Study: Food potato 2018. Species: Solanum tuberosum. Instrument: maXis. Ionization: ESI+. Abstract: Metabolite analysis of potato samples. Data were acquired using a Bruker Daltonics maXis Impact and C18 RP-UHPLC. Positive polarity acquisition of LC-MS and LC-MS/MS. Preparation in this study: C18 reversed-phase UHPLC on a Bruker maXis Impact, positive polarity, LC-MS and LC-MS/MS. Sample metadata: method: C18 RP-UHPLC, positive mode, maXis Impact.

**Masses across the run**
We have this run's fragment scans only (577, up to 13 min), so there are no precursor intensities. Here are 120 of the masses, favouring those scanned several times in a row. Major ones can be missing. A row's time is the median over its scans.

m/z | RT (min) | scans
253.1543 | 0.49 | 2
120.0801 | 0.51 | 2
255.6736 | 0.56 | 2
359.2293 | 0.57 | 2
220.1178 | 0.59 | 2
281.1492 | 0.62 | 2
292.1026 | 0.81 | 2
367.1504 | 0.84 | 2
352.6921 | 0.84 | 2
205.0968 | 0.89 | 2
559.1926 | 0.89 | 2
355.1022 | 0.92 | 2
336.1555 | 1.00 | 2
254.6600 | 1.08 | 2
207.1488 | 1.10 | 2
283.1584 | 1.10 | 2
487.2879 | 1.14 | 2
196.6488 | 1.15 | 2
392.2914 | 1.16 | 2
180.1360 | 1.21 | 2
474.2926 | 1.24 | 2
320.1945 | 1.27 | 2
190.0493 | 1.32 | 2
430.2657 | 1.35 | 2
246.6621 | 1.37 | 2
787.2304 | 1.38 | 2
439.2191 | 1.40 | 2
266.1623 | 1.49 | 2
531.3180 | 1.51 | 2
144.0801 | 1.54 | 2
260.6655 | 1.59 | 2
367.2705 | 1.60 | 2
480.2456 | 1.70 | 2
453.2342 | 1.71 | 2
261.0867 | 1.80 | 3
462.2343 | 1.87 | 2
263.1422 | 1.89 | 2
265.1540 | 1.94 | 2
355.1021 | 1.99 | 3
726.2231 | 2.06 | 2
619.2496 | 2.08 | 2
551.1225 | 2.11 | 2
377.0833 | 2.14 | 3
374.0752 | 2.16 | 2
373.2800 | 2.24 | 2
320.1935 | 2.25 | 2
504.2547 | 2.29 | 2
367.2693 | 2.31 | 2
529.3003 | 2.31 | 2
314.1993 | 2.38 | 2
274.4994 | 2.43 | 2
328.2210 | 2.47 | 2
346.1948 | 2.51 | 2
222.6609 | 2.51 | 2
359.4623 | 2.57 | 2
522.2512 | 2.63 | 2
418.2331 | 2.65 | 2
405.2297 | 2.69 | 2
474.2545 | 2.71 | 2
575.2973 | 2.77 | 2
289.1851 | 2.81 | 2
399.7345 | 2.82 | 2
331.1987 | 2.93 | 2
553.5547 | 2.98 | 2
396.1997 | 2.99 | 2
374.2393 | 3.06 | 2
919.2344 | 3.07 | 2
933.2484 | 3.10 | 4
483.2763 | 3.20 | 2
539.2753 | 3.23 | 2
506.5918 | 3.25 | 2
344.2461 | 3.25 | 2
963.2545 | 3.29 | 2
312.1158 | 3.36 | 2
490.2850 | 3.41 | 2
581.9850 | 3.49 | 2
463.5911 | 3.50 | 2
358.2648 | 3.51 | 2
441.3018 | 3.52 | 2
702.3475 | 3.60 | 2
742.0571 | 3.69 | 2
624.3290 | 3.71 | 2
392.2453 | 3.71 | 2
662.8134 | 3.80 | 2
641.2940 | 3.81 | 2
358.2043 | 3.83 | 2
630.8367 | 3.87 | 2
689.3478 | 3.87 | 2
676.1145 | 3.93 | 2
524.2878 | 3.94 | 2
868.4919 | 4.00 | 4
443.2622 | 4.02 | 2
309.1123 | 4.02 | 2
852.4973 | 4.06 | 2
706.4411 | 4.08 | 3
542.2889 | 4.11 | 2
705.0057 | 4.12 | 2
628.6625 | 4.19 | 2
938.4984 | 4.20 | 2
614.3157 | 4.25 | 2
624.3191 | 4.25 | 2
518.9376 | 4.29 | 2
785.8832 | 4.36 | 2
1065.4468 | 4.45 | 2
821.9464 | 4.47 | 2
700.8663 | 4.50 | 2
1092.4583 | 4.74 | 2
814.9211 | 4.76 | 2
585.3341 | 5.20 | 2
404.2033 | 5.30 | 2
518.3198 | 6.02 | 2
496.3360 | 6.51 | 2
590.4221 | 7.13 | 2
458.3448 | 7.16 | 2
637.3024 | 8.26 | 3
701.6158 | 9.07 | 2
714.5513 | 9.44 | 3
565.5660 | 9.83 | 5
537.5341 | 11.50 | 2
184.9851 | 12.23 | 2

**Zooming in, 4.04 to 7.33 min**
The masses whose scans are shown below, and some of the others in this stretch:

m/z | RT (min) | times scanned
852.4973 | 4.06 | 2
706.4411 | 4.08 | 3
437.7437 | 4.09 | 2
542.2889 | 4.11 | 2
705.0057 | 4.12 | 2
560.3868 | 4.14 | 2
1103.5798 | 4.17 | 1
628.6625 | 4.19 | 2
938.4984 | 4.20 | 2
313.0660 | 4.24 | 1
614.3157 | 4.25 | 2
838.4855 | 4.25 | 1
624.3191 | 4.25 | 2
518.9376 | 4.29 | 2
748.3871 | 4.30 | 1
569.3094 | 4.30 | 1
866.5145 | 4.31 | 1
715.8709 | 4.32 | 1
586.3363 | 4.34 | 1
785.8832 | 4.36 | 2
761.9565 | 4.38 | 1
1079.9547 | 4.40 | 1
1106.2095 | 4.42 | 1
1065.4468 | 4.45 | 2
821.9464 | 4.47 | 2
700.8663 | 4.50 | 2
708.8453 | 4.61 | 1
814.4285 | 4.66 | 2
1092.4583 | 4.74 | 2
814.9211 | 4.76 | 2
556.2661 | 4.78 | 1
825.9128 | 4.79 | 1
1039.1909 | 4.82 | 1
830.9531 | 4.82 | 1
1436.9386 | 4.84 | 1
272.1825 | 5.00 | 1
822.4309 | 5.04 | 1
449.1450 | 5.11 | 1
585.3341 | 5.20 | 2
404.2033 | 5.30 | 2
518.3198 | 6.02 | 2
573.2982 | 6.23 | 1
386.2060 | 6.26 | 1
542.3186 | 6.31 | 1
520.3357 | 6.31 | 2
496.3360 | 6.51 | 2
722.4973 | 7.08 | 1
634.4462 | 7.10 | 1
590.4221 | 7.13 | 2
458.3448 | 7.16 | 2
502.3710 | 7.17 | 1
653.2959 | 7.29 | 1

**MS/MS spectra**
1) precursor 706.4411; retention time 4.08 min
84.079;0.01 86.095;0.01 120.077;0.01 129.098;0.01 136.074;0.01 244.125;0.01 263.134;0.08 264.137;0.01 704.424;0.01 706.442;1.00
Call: Low-mass fragments fit 86.095 C5H12N+. Candidate ion formulas, none certain: C39H65NO8P+ 0.17. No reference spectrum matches.

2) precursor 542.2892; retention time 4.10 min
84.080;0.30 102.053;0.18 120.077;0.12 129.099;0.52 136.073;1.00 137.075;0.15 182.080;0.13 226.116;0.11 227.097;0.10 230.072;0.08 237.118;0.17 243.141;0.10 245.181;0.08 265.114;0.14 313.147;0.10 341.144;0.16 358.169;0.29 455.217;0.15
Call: Low-mass fragments fit 84.080 C5H10N+. No confident formula. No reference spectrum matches.

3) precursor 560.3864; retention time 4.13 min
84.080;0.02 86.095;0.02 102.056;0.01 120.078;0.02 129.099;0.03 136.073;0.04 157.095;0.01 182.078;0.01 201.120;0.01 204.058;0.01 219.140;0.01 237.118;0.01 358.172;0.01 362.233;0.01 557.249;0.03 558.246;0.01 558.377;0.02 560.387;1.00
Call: Low-mass fragments fit 86.095 C5H12N+, 84.080 C5H10N+. No confident formula. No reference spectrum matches.

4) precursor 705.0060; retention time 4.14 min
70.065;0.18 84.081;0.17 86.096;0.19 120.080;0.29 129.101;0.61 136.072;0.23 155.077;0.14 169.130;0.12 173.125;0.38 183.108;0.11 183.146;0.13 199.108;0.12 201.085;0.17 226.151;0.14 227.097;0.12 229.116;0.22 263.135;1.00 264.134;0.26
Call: Low-mass fragments fit 86.096 C5H12N+, 84.081 C5H10N+, 70.065 C4H8N+. No confident formula. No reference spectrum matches.

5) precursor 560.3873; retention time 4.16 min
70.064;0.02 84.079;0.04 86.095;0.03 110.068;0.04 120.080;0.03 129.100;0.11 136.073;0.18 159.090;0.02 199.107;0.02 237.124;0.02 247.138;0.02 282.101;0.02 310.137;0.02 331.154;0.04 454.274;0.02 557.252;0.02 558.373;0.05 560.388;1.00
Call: Low-mass fragments fit 86.095 C5H12N+, 70.064 C4H8N+. No confident formula. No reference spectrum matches.

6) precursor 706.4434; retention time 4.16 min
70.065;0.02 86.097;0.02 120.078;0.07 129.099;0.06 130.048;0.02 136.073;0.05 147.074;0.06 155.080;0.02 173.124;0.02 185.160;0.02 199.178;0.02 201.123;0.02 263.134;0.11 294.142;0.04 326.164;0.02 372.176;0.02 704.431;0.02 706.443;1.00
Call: Low-mass fragments fit 86.097 C5H12N+, 70.065 C4H8N+. No confident formula. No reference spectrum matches.

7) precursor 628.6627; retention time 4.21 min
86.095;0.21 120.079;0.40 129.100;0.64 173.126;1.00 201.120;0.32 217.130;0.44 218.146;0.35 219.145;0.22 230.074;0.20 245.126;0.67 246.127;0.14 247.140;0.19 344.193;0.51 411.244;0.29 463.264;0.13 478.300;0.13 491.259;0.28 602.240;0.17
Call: Low-mass fragments fit 86.095 C5H12N+. No confident formula. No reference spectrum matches.

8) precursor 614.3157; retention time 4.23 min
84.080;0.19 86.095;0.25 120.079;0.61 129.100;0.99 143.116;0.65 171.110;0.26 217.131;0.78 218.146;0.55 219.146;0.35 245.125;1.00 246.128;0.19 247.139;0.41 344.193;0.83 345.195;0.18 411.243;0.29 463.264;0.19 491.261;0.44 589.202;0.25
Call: Best ion formula, uncertain: C26H44N7O10+. The call may need more than this one scan. Confidence 0.69.
Assigned peaks:
  84.080 C5H10N+
  86.095 C5H12N+
  247.139 C9H19N4O4+

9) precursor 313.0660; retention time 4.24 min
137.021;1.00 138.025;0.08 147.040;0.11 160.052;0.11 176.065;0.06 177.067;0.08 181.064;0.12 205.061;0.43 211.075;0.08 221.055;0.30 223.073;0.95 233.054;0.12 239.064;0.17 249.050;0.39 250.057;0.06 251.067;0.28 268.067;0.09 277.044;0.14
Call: Mass differences fit 2 H2O to 277.044, CH2O2 + H2O to 249.050, C2H2O3 to 239.064. No confident formula. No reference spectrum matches.

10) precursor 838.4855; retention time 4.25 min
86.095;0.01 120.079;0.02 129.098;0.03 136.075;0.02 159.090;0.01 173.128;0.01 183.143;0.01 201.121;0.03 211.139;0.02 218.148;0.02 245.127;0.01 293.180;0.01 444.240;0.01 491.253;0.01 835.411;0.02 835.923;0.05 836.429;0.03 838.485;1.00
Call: Low-mass fragments fit 86.095 C5H12N+. No confident formula. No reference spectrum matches.

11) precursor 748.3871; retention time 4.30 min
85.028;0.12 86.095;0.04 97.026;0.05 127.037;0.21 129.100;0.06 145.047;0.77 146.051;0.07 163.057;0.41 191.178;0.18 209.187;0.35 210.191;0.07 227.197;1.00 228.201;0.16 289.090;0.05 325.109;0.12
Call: Best ion formula, uncertain: C32H62NO18+. A better scan would help confirm this. Much of the strong signal is not assigned to this ion.

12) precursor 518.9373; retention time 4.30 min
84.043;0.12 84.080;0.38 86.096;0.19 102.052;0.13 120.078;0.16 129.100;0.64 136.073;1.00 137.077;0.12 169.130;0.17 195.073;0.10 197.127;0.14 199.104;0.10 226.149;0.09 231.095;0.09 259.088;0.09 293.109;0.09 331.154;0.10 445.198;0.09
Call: Low-mass fragments fit 86.096 C5H12N+, 84.080 C5H10N+. No confident formula. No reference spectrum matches.

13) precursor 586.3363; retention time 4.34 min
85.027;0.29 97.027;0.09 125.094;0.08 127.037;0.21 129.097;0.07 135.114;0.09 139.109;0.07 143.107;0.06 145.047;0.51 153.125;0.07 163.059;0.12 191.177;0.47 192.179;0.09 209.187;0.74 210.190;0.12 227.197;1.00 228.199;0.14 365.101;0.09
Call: Best ion formula, uncertain: C26H52NO13+. A better scan would help confirm this. Much of the strong signal is not assigned to this ion.

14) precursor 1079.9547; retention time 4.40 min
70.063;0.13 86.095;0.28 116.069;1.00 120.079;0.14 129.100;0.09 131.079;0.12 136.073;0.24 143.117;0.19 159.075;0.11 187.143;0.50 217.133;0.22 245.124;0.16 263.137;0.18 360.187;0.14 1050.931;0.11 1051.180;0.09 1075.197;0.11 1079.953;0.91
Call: Low-mass fragments fit 116.069 C5H10NO2+, 86.095 C5H12N+, 70.063 C4H8N+. No confident formula. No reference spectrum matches.

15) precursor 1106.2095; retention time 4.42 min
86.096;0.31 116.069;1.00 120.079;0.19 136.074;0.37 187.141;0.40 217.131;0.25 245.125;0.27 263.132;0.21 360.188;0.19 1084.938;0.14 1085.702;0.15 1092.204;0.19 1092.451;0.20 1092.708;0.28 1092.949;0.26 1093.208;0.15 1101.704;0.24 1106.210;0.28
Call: Low-mass fragments fit 116.069 C5H10NO2+, 86.096 C5H12N+. No confident formula. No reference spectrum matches.

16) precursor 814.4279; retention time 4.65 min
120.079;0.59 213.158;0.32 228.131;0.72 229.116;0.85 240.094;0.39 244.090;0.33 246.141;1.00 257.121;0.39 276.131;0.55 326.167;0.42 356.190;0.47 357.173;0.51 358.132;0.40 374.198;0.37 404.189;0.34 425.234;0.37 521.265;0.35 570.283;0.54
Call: No confident formula. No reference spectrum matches.

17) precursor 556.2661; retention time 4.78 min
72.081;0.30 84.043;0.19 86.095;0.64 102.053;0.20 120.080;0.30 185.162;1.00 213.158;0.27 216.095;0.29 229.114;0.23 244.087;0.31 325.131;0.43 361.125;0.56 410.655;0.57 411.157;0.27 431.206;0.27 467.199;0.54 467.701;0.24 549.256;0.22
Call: Low-mass fragments fit 86.095 C5H12N+, 72.081 C4H10N+. No confident formula. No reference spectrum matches.

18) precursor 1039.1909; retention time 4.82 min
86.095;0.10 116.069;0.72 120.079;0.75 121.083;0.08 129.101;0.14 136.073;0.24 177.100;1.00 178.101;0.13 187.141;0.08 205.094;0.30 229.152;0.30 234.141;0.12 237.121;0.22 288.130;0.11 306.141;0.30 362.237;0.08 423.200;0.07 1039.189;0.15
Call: Low-mass fragments fit 116.069 C5H10NO2+, 86.095 C5H12N+. No confident formula. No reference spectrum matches.

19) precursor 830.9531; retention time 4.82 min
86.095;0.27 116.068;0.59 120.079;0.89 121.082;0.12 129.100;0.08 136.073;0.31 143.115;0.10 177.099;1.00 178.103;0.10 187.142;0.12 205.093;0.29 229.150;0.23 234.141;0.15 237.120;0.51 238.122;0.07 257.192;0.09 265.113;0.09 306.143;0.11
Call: Low-mass fragments fit 86.095 C5H12N+. No confident formula. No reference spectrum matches.

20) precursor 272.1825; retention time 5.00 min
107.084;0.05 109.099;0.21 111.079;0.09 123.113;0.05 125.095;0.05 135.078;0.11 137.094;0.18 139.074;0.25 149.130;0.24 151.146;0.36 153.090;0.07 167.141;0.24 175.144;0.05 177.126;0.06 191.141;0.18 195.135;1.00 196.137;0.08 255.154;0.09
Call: Candidate ion formulas, none certain: C12H27NNaO4+ 0.10. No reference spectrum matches.

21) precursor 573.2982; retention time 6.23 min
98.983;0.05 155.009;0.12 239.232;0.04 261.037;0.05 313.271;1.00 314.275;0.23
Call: Probably LPI 16:0, C25H49O12P, as [M+H]+. Confidence 0.74.
Assigned peaks:
  98.983 H4O4P+
  155.009 C3H8O5P+
  313.271 C19H37O3+

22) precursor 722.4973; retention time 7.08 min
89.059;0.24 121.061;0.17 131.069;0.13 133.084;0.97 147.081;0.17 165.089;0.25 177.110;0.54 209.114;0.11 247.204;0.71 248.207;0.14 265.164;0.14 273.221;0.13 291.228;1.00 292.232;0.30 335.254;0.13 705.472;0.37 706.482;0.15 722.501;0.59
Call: Tentatively CCCCCCCCCc1ccc(OCCOCCOCCOCCOCCOCCOCCOCCOCCOCCOCCO)cc1 or a related isomer (C37H68O12, [M+NH4]+). Confidence 0.52.
Candidates for C37H68O12 [M+NH4]+, with the chance of each:
  0.27 CCCCCCCCCc1ccc(OCCOCCOCCOCCOCCOCCOCCOCCOCCOCCOCCO)cc1
  0.14 CCCCCCC(C)(C)c1ccc(OCCOCCOCCOCCOCCOCCOCCOCCOCCOCCOCCO)cc1
  0.03 CCC(C)CCC(CC)c1ccc(OCCOCCOCCOCCOCCOCCOCCOCCOCCOCCOCCO)cc1
  0.56 something else
Assigned peaks:
  89.059 C4H9O2+
  131.069 C6H11O3+
  133.084 C6H13O3+
  165.089 C10H13O2+
  177.110 C8H17O4+
  209.114 C12H17O3+
  247.204 C17H27O+
  265.164 C12H25O6+
  273.221 C19H29O+
  291.228 C19H31O2+
  335.254 C21H35O3+
  705.472 C37H69O12+
  722.501 precursor

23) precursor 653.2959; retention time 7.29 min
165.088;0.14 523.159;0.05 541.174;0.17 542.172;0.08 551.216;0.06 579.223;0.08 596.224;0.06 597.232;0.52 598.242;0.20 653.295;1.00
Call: Mass differences fit C4H8 to 597.232. Candidate ion formulas, none certain: C40H42N2NaO5+ 0.38. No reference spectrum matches.

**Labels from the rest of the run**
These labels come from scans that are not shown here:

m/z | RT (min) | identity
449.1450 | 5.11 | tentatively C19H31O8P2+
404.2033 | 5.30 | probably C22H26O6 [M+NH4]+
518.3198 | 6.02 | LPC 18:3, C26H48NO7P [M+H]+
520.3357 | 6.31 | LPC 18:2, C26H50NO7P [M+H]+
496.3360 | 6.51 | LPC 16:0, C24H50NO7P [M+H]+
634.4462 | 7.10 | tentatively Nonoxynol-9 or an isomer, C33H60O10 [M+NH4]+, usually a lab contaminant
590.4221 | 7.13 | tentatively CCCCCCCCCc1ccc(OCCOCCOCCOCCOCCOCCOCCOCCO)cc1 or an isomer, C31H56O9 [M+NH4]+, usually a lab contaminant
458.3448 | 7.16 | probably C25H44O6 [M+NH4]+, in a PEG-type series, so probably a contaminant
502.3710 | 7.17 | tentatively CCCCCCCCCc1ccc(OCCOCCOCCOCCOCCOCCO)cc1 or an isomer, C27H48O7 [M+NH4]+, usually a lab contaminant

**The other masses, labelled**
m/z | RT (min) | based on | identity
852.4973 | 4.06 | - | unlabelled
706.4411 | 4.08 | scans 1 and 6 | unlabelled
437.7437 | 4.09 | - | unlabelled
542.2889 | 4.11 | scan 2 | unlabelled
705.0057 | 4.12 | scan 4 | unlabelled
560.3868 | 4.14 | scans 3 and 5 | unlabelled
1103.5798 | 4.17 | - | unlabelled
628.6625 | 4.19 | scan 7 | unlabelled
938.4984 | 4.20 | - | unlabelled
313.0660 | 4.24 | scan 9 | unlabelled
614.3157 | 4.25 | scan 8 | tentatively C26H44N7O10+
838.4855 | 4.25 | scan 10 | unlabelled
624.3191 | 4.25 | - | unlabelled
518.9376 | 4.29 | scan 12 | unlabelled
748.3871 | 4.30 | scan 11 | tentatively C32H62NO18+ (the spectrum may be mixed)
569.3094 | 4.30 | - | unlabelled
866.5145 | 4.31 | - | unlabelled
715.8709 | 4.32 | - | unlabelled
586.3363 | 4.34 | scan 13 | tentatively C26H52NO13+ (the spectrum may be mixed)
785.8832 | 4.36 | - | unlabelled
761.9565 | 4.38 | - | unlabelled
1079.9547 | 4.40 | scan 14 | unlabelled
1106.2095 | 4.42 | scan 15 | unlabelled
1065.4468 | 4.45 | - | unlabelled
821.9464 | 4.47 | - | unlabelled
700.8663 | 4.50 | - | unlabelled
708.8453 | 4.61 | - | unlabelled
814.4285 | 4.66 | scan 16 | unlabelled
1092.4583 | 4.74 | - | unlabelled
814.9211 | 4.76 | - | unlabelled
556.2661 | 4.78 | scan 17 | unlabelled
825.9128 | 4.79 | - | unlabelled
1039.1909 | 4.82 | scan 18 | unlabelled
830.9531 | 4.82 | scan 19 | unlabelled
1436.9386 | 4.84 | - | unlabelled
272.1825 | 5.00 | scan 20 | unlabelled
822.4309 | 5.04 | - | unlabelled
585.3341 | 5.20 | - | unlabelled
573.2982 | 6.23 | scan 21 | likely LPI 16:0, C25H49O12P [M+H]+
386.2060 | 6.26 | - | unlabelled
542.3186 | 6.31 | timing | probably [M+Na]+ of the molecule that gives 520.3357 (LPC 18:2)
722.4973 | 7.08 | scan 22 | tentatively CCCCCCCCCc1ccc(OCCOCCOCCOCCOCCOCCOCCOCCOCCOCCOCCO)cc1 or an isomer, C37H68O12 [M+NH4]+, usually a lab contaminant
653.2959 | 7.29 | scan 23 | unlabelled

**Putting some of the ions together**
- At 6.31 min, 2 masses probably come from one molecule, LPC 18:2 (C26H50NO7P): 520.3357 [M+H]+ and 542.3186 [M+Na]+.